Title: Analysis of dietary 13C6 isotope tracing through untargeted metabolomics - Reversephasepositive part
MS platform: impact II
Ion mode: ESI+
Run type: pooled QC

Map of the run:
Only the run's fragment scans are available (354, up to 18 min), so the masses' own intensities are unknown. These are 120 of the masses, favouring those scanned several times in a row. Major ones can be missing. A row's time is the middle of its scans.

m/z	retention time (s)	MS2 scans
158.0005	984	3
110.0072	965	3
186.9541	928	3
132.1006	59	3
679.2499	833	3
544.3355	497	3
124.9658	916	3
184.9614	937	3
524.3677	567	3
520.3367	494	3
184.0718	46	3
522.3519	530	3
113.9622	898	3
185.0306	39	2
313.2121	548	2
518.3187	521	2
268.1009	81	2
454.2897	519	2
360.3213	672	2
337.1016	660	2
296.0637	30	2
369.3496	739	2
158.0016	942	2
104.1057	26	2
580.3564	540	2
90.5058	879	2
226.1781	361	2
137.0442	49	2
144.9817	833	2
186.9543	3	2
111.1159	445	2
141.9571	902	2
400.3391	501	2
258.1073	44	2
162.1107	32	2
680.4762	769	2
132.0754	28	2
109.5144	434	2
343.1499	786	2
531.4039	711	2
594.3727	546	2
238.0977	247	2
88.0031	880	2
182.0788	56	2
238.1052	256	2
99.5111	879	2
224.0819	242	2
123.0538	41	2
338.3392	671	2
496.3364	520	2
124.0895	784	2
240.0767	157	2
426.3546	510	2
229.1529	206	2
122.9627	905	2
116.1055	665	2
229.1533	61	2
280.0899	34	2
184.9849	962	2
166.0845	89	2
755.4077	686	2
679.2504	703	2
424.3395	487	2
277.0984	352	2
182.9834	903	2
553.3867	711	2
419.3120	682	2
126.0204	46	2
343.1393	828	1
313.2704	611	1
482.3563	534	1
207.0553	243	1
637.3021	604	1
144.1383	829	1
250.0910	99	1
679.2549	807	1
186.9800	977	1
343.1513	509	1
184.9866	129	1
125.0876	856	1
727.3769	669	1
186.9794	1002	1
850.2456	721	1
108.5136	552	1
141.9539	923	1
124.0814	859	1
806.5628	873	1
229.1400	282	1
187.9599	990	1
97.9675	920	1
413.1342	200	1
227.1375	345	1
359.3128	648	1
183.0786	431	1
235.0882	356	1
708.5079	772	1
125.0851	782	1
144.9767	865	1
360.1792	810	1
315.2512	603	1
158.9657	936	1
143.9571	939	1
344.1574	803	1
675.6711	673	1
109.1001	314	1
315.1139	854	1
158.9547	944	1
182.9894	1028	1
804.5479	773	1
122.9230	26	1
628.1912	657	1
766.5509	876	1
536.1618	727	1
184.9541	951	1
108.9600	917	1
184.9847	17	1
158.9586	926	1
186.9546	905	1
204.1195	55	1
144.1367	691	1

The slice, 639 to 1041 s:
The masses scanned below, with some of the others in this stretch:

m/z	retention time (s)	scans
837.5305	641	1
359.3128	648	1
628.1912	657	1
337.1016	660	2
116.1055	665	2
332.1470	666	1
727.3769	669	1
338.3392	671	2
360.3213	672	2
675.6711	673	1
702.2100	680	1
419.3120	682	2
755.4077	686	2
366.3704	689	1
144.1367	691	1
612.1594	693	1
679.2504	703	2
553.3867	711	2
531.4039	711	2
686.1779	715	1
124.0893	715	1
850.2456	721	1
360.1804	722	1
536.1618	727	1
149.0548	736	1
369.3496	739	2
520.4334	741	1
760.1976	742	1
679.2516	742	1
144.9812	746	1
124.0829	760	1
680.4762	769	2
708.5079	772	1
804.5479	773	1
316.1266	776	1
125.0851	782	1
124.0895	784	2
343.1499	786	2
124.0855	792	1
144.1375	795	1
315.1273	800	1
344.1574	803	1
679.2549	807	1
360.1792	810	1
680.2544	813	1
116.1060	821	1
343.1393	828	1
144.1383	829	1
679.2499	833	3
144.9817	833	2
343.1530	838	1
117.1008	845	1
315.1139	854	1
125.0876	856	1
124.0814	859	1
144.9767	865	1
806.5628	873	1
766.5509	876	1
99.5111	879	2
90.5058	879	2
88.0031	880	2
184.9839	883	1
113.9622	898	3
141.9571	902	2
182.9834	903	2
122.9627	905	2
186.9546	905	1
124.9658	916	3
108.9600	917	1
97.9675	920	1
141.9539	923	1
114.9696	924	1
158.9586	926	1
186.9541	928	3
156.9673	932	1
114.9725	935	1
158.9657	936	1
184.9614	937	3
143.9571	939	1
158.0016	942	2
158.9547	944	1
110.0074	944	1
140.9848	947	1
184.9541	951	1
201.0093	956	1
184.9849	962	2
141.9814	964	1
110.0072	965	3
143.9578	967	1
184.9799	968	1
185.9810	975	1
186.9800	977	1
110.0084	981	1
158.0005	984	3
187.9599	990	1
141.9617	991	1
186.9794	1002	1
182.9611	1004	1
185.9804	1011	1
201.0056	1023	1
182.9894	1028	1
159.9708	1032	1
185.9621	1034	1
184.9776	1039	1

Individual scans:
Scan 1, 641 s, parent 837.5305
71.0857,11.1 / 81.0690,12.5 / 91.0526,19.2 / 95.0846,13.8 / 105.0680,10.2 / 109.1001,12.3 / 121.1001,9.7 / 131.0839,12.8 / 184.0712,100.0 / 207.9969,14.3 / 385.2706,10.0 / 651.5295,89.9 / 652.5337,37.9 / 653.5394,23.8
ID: Low-mass fragments fit 131.0839 C10H11+, 121.1001 C9H13+, 109.1001 C8H13+, 95.0846 C7H11+, 91.0526 C7H7+, 81.0690 C6H9+.

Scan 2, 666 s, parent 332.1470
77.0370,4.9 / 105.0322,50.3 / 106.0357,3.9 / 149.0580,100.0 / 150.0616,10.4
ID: [M+NH4]+ of C18H18O5; probably Diethylene glycol dibenzoate, O=C(OCCOCCOC(=O)c1ccccc1)c1ccccc1 or a near isomer. (p = 0.88).
Peak formulas, by exact mass:
  149.0580 = C9H9O2+ (C9H13NO3 lost)
  105.0322 = C7H5O+
  77.0370 = C6H5+
Ranked candidates for C18H18O5 [M+NH4]+:
  Diethylene glycol dibenzoate, O=C(OCCOCCOC(=O)c1ccccc1)c1ccccc1 48%
  other 52%

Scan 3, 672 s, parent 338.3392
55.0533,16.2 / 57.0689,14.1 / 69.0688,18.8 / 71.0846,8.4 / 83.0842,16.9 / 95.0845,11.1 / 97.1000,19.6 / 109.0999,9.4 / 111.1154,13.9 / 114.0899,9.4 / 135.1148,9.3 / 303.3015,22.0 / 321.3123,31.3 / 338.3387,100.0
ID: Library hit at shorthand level: FA 22:1 amide | C22H43NO | [M+H]+.
Peak formulas, by exact mass:
  338.3387 = precursor
  321.3123 = C22H41O+ (NH3 lost)
  303.3015 = C22H39+ (H2O + NH3 lost)
  135.1148 = C10H15+
  114.0899 = C6H12NO+
  111.1154 = C8H15+
  109.0999 = C8H13+
  97.1000 = C7H13+
  95.0845 = C7H11+
  83.0842 = C6H11+
  71.0846 = C5H11+
  69.0688 = C5H9+
  57.0689 = C4H9+
  55.0533 = C4H7+

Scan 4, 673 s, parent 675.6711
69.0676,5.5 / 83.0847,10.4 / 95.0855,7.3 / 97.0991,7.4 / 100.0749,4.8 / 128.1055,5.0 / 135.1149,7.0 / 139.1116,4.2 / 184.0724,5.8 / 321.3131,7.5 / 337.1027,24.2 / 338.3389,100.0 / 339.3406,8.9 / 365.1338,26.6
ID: Appears at about the same time as scan 3, and the two masses fit one molecule, C22H43NO, as [M+H]+ there and [2M+H]+ here. A weak lead: FA 22:1 amide, C22H43NO, [2M+H]+. This ion alone may not settle the call. (p = 0.52).
Peak formulas, by exact mass:
  338.3389 = C22H44NO+
  135.1149 = C10H15+
  128.1055 = C7H14NO+
  100.0749 = C5H10NO+
  95.0855 = C7H11+
  83.0847 = C6H11+

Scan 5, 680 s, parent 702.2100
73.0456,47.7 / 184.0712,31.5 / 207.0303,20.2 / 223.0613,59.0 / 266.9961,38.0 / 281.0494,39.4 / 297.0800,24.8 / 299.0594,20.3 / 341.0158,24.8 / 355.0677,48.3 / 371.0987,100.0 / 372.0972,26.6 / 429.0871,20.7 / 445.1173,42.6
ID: No annotation.

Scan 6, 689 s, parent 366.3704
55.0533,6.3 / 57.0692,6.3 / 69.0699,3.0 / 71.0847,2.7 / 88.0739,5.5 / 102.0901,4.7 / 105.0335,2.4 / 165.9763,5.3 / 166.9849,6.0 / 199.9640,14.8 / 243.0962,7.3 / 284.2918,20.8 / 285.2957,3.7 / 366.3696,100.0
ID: Composition C24H48NO+; not identified further. (p = 0.91).
Peak formulas, by exact mass:
  366.3696 = precursor
  284.2918 = C18H38NO+ (C6H10 lost)
  102.0901 = C5H12NO+
  88.0739 = C4H10NO+
  71.0847 = C5H11+
  69.0699 = C5H9+
  57.0692 = C4H9+
  55.0533 = C4H7+

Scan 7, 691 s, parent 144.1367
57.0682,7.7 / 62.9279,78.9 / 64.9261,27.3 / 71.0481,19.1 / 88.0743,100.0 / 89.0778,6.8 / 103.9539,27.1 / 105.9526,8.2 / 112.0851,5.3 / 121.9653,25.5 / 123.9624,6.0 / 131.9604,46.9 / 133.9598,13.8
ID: C8H18NO+; most likely C8H17NO as [M+H]+. No structure assigned. Much of the strong signal is not assigned to this ion.

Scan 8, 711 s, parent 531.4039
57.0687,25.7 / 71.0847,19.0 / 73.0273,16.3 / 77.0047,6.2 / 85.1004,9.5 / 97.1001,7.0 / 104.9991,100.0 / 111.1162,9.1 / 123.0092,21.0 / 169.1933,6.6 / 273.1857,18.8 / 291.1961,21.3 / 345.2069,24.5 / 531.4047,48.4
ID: C30H58O5S, [M+H]+, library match (level 2). SMILES C(CCCCCCCCCC)COC(=O)CCSCCC(=O)OCCCCCCC(O)CCCCC Chain isomers are possible.
Peak formulas, by exact mass:
  531.4047 = precursor
  345.2069 = C18H33O4S+ (C12H26O lost)
  291.1961 = C15H31O3S+
  273.1857 = C15H29O2S+
  169.1933 = C12H25+
  123.0092 = C3H7O3S+
  111.1162 = C8H15+
  104.9991 = C3H5O2S+
  97.1001 = C7H13+
  85.1004 = C6H13+
  77.0047 = C2H5OS+
  73.0273 = C3H5O2+
  71.0847 = C5H11+

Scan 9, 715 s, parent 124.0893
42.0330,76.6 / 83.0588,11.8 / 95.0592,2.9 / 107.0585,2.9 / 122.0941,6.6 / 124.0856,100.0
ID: No annotation.

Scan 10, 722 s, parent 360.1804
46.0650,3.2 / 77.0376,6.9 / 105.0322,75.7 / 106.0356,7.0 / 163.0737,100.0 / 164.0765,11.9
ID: Low-mass fragments fit 77.0376 C6H5+. Ranked ion formulas (unconfirmed): C20H27ClN3O+, score 0.37.

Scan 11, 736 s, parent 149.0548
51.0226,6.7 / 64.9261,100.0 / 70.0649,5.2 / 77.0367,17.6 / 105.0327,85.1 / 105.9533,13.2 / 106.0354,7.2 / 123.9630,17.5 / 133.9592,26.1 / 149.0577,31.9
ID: Low-mass fragments fit 70.0649 C4H8N+.

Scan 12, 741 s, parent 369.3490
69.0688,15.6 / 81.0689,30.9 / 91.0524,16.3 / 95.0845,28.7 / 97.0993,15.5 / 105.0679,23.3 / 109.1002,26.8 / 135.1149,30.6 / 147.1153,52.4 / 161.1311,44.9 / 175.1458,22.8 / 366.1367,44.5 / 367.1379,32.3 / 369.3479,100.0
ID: C27H45+; most likely C27H46O as [M+H-H2O]+. No structure assigned. A better scan would help confirm this. (p = 0.85).
Peak formulas, by exact mass:
  369.3479 = precursor
  175.1458 = C13H19+ (C14H26 lost)
  161.1311 = C12H17+
  147.1153 = C11H15+
  135.1149 = C10H15+
  109.1002 = C8H13+
  105.0679 = C8H9+
  97.0993 = C7H13+
  95.0845 = C7H11+
  91.0524 = C7H7+
  81.0689 = C6H9+
  69.0688 = C5H9+
Ranked candidates:
  Cholesterol, CC(C)CCCC(C)C1CCC2C3CC=C4CC(O)CCC4(C)C3CCC12C as [M+H-H2O]+ 22%
  5-beta-cholestan-3-beta,6-beta-diol, CC(C)CCCC(C)C1CCC2C3CC(O)C4CC(O)CCC4(C)C3CCC12C as [M+H-2H2O]+ 11%
  CCCCCCC(C)C1CCC2C3CC=C4CC(O)CCC4(C)C3CCC12C as [M+H-H2O]+ 11%
  5beta-cholestane-3alpha,7alpha-diol, CC(C)CCCC(C)C1CCC2C3C(O)CC4CC(O)CCC4(C)C3CCC12C as [M+H-2H2O]+ 6%
  5alpha-Hydroxycholesterol, CC(C)CCCC(C)C1CCC2C3CCC4(O)CC(O)CCC4(C)C3CCC12C as [M+H-2H2O]+ 5%
  other 45%

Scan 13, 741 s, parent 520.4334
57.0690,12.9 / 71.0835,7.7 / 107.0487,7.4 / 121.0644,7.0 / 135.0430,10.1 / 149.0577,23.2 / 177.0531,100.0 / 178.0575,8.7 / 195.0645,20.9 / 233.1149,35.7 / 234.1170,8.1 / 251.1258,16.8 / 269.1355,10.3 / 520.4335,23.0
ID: C32H58NO4+; most likely C32H54O4 as [M+NH4]+. No structure assigned. (p = 0.94).
Peak formulas, by exact mass:
  520.4335 = precursor
  251.1258 = C14H19O4+
  233.1149 = C14H17O3+
  177.0531 = C10H9O3+
  149.0577 = C9H9O2+
  135.0430 = C8H7O2+
  121.0644 = C8H9O+
  107.0487 = C7H7O+
  57.0690 = C4H9+

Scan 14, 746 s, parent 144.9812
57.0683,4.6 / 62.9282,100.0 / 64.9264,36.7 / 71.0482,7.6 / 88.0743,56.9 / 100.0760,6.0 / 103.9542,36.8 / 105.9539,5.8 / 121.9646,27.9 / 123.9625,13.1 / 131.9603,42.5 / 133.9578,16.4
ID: Likely inorganic or metal-containing ion. (p = 0.80)

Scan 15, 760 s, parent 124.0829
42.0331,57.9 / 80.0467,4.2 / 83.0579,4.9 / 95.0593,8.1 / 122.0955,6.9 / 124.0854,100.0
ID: Low-mass fragments fit 42.0331 C2H4N+.

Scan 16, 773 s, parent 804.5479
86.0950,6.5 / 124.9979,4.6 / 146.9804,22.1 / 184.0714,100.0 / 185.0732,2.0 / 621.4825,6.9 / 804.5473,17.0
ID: [M+H]+ of PC 38:7, C46H78NO8P. (p = 0.94).
Peak formulas, by exact mass:
  804.5473 = precursor
  621.4825 = C41H65O4+ (C5H14NO4P lost)
  184.0714 = C5H15NO4P+
  124.9979 = C2H6O4P+
  86.0950 = C5H12N+

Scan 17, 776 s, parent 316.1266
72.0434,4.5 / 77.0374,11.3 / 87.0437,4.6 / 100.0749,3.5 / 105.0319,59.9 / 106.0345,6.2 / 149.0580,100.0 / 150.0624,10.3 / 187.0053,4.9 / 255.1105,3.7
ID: C16H18N3O4+ fits the precursor's mass; [M+H]+ of C16H17N3O4. Structure not assigned.
Peak formulas, by exact mass:
  149.0580 = C9H9O2+ (C7H9N3O2 lost)
  105.0319 = C7H5O+
  87.0437 = C4H7O2+
  77.0374 = C6H5+
  72.0434 = C3H6NO+

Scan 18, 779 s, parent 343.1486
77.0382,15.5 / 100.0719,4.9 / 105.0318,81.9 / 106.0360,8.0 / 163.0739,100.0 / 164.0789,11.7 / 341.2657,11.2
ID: Low-mass fragments fit 77.0382 C6H5+. Ranked ion formulas (unconfirmed): C18H24NaO5+, score 0.08.

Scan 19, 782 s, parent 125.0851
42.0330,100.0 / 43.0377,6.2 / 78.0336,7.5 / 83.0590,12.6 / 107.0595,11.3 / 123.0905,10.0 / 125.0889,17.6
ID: Unassigned.

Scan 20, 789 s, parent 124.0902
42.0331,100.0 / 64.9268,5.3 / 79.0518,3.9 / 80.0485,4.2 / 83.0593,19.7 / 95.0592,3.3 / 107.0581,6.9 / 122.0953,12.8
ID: No confident match or formula.

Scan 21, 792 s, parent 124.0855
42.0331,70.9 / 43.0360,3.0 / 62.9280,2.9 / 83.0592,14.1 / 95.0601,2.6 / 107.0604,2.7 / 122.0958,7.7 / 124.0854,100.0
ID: C6H10N3+; most likely C6H9N3 as [M+H]+. No structure assigned. (p = 0.83).
Peak formulas, by exact mass:
  124.0854 = precursor
  83.0592 = C4H7N2+ (C2H3N lost)
  42.0331 = C2H4N+ (C4H6N2 lost)
Ranked candidates for C6H9N3 [M+H]+:
  2,4,6-trimethyl-1,3,5-triazine, Cc1nc(C)nc(C)n1 18%
  other 82%

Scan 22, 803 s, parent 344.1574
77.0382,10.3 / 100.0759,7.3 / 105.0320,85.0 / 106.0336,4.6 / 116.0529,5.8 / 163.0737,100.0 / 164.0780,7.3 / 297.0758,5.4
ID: Ranked ion formulas (unconfirmed): C18H22N3O4+, score 0.89. If right, neutral C18H21N3O4, [M+H]+. If C18H22N3O4+: fragments: 163.0737 C10H11O2+, 105.0320 C7H5O+, 77.0382 C6H5+.

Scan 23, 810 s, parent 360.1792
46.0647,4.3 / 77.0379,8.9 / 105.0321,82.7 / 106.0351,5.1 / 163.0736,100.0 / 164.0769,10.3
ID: [M+NH4]+ of C20H22O5; probably Di(propylene glycol) dibenzoate, CC(COCC(C)OC(=O)c1ccccc1)OC(=O)c1ccccc1 or a near isomer. (p = 0.83). Class: Benzene and substituted derivatives.
Peak formulas, by exact mass:
  163.0736 = C10H11O2+ (C10H15NO3 lost)
  105.0321 = C7H5O+
  77.0379 = C6H5+
Ranked candidates for C20H22O5 [M+NH4]+:
  Di(propylene glycol) dibenzoate, CC(COCC(C)OC(=O)c1ccccc1)OC(=O)c1ccccc1 31%
  2-(2-benzoyloxypropoxy)propyl benzoate, CC(COC(=O)c1ccccc1)OCC(C)OC(=O)c1ccccc1 14%
  2-(1-benzoyloxypropan-2-yloxy)propyl benzoate, CC(COC(=O)c1ccccc1)OC(C)COC(=O)c1ccccc1 6%
  3-(3-benzoyloxypropoxy)propyl benzoate, O=C(OCCCOCCCOC(=O)c1ccccc1)c1ccccc1 4%
  other 45%

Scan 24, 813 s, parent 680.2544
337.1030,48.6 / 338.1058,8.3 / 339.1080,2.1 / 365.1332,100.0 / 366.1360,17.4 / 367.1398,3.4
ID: Ranked ion formulas (unconfirmed): C38H38N3O9+, score 0.09.

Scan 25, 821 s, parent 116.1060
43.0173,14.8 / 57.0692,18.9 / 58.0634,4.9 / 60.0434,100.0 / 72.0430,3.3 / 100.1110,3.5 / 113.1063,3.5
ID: Ion formula probably C6H14NO+. (p = 0.79).
Peak formulas, by exact mass:
  60.0434 = C2H6NO+ (C4H8 lost)
  57.0692 = C4H9+ (C2H5NO lost)
  43.0173 = C2H3O+ (C4H11N lost)
Ranked candidates for C6H13NO [M+H]+:
  N-(2-Methylpropyl)acetamide, CC(=O)NCC(C)C 11%
  other 89%

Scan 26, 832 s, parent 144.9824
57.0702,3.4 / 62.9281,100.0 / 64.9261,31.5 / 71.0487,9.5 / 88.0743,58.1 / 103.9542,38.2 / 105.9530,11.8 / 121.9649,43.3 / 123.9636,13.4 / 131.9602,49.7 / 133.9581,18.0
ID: Likely inorganic or metal-containing ion. (p = 0.80)

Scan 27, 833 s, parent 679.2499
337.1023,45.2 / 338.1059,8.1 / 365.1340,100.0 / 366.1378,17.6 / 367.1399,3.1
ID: Ranked ion formulas (unconfirmed): C28H43N2O17+, score 0.19.

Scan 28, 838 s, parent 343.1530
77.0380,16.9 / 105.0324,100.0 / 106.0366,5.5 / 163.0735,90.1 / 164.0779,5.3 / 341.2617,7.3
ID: [M+H]+ of C20H22O5; probably Di(propylene glycol) dibenzoate, CC(COCC(C)OC(=O)c1ccccc1)OC(=O)c1ccccc1 or a near isomer. (p = 0.83). Class: Benzene and substituted derivatives.
Peak formulas, by exact mass:
  163.0735 = C10H11O2+ (C10H12O3 lost)
  105.0324 = C7H5O+
  77.0380 = C6H5+
Ranked candidates for C20H22O5 [M+H]+:
  Di(propylene glycol) dibenzoate, CC(COCC(C)OC(=O)c1ccccc1)OC(=O)c1ccccc1 30%
  2-(2-benzoyloxypropoxy)propyl benzoate, CC(COC(=O)c1ccccc1)OCC(C)OC(=O)c1ccccc1 11%
  3-(3-benzoyloxypropoxy)propyl benzoate, O=C(OCCCOCCCOC(=O)c1ccccc1)c1ccccc1 10%
  2-(1-benzoyloxypropan-2-yloxy)propyl benzoate, CC(COC(=O)c1ccccc1)OC(C)COC(=O)c1ccccc1 9%
  other 40%

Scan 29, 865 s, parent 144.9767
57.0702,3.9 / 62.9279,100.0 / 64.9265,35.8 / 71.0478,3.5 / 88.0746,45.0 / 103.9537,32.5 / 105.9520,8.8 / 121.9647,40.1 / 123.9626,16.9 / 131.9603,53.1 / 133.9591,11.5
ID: Likely inorganic or metal-containing ion. (p = 0.80)

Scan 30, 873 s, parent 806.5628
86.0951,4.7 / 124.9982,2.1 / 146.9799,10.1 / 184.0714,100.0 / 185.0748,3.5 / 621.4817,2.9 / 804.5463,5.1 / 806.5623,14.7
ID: C46H81NO8P+; most likely C46H80NO8P as [M+H]+. No structure assigned. (p = 0.94).
Peak formulas, by exact mass:
  806.5623 = precursor
  184.0714 = C5H15NO4P+
  86.0951 = C5H12N+

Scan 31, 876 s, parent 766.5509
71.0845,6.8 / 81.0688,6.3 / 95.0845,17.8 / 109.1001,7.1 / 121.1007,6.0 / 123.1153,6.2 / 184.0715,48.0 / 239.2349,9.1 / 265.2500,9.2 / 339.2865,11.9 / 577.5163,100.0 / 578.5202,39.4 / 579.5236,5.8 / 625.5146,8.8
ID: Composition C40H81NO10P+; not identified further. (p = 0.97).
Peak formulas, by exact mass:
  339.2865 = C21H39O3+
  265.2500 = C18H33O+
  239.2349 = C16H31O+
  184.0715 = C5H15NO4P+
  123.1153 = C9H15+
  121.1007 = C9H13+
  109.1001 = C8H13+
  95.0845 = C7H11+
  81.0688 = C6H9+
  71.0845 = C5H11+

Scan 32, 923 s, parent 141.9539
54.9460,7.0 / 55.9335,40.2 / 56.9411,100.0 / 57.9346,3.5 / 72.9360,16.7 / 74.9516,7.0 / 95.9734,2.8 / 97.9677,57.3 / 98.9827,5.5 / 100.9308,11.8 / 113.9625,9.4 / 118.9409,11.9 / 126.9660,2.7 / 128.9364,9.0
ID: Likely inorganic or metal-containing ion. (p = 0.80)

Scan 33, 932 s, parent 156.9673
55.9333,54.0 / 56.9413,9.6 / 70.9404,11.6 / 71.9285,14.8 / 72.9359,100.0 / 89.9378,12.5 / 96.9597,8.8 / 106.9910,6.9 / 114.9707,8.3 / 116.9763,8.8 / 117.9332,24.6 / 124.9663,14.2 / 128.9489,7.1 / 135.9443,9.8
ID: Likely inorganic or metal-containing ion. (p = 0.65)

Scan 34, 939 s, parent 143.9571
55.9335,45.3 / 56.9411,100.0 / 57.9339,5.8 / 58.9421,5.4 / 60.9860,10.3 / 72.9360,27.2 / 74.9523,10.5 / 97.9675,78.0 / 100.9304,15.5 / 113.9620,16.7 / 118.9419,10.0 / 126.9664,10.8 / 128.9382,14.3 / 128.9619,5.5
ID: Likely inorganic or metal-containing ion. (p = 0.80)

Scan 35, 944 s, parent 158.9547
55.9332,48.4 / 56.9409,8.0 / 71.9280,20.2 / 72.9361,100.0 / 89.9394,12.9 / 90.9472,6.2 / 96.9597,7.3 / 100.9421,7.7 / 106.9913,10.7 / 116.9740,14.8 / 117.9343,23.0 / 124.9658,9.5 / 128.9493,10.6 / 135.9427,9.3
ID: Likely inorganic or metal-containing ion. (p = 0.80)

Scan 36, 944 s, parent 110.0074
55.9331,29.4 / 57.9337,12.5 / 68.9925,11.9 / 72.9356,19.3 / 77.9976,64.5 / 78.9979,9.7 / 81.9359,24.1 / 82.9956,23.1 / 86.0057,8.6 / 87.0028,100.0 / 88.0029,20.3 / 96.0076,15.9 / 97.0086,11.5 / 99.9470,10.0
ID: Likely inorganic or metal-containing ion. A better scan would help confirm this. (p = 0.77)

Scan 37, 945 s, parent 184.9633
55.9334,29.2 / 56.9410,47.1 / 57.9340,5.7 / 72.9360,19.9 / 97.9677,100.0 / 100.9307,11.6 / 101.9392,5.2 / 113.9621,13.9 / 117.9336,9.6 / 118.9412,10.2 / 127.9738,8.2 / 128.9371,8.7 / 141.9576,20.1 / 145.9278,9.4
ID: Likely inorganic or metal-containing ion. (p = 0.80)

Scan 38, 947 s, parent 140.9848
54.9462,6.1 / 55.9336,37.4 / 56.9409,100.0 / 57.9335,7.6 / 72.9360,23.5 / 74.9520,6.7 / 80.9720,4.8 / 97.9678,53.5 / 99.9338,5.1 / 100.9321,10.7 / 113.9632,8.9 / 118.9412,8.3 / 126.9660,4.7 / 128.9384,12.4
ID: Likely inorganic or metal-containing ion. (p = 0.80)

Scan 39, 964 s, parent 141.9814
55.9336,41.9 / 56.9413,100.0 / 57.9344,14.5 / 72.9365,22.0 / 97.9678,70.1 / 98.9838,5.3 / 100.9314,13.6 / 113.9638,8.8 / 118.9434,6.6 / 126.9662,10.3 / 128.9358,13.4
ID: Likely inorganic or metal-containing ion. (p = 0.80)

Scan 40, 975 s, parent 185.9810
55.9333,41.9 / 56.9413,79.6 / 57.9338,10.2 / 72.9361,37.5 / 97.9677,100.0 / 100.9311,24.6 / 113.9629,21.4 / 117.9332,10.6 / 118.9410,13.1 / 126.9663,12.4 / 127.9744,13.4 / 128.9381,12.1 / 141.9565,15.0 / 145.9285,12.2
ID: Likely inorganic or metal-containing ion. (p = 0.80)

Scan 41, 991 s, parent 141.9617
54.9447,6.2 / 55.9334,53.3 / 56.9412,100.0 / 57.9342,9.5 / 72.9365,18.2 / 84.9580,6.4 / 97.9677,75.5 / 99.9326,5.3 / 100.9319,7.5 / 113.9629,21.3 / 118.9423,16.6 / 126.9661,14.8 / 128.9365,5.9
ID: Likely inorganic or metal-containing ion. (p = 0.80)

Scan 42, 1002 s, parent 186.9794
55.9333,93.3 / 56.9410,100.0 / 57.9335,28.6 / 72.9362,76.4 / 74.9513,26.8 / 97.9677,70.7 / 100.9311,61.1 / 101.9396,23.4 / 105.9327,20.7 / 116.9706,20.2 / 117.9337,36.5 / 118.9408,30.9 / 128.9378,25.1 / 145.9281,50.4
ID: Likely inorganic or metal-containing ion. (p = 0.80)

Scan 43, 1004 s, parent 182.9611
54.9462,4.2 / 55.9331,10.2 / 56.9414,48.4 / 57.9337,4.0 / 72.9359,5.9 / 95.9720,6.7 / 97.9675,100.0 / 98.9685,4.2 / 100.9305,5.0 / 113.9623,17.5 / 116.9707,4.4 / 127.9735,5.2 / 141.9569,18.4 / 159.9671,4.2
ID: Likely inorganic or metal-containing ion. (p = 0.80)

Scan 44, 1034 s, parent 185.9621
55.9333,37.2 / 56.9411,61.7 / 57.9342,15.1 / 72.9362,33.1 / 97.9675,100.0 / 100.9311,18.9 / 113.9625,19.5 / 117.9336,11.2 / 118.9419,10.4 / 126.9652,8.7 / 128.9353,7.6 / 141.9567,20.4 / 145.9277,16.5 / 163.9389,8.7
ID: Likely inorganic or metal-containing ion. (p = 0.65)

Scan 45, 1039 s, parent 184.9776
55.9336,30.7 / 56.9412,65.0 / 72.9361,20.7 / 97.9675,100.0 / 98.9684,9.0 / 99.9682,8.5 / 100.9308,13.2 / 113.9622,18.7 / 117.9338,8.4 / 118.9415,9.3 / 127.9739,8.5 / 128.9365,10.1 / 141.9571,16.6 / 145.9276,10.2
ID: Likely inorganic or metal-containing ion. (p = 0.80)

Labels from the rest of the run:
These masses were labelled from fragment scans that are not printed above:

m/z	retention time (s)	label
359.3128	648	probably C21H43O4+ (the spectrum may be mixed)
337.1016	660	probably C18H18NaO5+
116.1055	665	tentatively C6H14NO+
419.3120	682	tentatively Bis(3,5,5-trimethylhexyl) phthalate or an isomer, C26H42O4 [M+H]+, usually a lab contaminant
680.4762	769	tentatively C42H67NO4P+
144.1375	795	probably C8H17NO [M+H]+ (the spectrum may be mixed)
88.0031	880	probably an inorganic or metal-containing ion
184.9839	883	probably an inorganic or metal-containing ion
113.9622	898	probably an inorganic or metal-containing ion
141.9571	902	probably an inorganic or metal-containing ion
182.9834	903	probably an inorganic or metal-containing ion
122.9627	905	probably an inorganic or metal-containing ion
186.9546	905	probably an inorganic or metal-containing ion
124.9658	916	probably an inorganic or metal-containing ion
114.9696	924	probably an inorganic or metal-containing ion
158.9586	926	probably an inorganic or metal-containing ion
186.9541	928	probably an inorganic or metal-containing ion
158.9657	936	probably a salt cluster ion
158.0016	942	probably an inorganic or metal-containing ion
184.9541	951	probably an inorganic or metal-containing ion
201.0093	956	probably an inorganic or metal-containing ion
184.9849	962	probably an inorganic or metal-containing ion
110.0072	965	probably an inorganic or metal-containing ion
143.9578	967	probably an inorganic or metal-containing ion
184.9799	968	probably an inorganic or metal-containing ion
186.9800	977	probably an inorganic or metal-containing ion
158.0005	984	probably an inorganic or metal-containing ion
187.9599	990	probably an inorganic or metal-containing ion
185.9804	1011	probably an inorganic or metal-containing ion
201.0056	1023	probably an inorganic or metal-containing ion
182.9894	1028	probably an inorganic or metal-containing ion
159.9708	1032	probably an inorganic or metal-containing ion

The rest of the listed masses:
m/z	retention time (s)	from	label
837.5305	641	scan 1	unlabelled
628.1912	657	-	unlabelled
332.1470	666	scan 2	likely Diethylene glycol dibenzoate or an isomer, C18H18O5 [M+NH4]+, usually a lab contaminant
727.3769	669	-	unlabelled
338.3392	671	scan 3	putatively FA 22:1 amide, C22H43NO [M+H]+, usually a lab contaminant
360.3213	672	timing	probably [M+Na]+ of the molecule that gives 338.3392 (putatively FA 22:1 amide), usually a lab contaminant
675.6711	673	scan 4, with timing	probably [2M+H]+ of the molecule that gives 338.3392 (putatively FA 22:1 amide), usually a lab contaminant
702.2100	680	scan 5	unlabelled
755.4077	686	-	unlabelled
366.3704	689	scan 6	C24H48NO+
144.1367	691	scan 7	probably C8H17NO [M+H]+ (the spectrum may be mixed)
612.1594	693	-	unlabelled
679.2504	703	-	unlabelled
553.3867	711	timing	probably [M+Na]+ of the molecule that gives 531.4039 (putatively CCCCCCCCCCCCOC(=O)CCSCCC(=O)OCCCCCCC(O)CCCCC or an isomer), usually a lab contaminant
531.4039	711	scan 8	putatively CCCCCCCCCCCCOC(=O)CCSCCC(=O)OCCCCCCC(O)CCCCC or an isomer, C30H58O5S [M+H]+, usually a lab contaminant
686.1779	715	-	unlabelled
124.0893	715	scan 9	unlabelled
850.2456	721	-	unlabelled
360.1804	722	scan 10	unlabelled
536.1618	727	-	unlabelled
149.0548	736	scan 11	unlabelled
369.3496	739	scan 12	probably C27H46O [M+H-H2O]+
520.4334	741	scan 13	probably C32H54O4 [M+NH4]+
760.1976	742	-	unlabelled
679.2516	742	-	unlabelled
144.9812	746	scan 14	probably an inorganic or metal-containing ion
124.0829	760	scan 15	unlabelled
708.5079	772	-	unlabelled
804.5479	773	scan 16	PC 38:7, C46H78NO8P [M+H]+
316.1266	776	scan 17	probably C16H17N3O4 [M+H]+
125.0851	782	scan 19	unlabelled
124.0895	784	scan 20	unlabelled
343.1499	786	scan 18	unlabelled
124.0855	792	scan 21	probably C6H9N3 [M+H]+
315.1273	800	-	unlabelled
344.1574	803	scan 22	unlabelled
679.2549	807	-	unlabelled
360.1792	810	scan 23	likely Di(propylene glycol) dibenzoate or an isomer, C20H22O5 [M+NH4]+, usually a lab contaminant
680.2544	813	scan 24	unlabelled
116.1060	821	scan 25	tentatively C6H14NO+
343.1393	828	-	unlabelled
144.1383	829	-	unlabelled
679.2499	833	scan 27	unlabelled
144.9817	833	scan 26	probably an inorganic or metal-containing ion
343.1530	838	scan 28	likely Di(propylene glycol) dibenzoate or an isomer, C20H22O5 [M+H]+, usually a lab contaminant
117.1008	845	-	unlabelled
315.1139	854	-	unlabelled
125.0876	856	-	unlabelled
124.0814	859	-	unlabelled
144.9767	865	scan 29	probably an inorganic or metal-containing ion
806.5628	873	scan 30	probably C46H80NO8P [M+H]+
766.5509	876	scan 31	C40H81NO10P+
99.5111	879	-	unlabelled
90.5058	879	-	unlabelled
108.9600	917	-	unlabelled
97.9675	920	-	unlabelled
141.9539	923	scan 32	probably an inorganic or metal-containing ion
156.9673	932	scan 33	probably an inorganic or metal-containing ion
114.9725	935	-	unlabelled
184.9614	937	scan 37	probably an inorganic or metal-containing ion
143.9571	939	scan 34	probably an inorganic or metal-containing ion
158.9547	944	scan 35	probably an inorganic or metal-containing ion
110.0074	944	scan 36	probably an inorganic or metal-containing ion
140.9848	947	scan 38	probably an inorganic or metal-containing ion
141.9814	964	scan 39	probably an inorganic or metal-containing ion
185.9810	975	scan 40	probably an inorganic or metal-containing ion
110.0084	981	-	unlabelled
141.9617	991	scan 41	probably an inorganic or metal-containing ion
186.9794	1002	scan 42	probably an inorganic or metal-containing ion
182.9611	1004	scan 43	probably an inorganic or metal-containing ion
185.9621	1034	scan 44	probably an inorganic or metal-containing ion
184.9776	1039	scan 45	probably an inorganic or metal-containing ion

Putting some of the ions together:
- At 671 s, 3 masses probably come from one molecule, putatively FA 22:1 amide (C22H43NO), usually a lab contaminant: 338.3392 [M+H]+, 360.3213 [M+Na]+ and 675.6711 [2M+H]+.
- At 711 s, 2 masses probably come from one molecule, putatively CCCCCCCCCCCCOC(=O)CCSCCC(=O)OCCCCCCC(O)CCCCC or an isomer (C30H58O5S), usually a lab contaminant: 531.4039 [M+H]+ and 553.3867 [M+Na]+.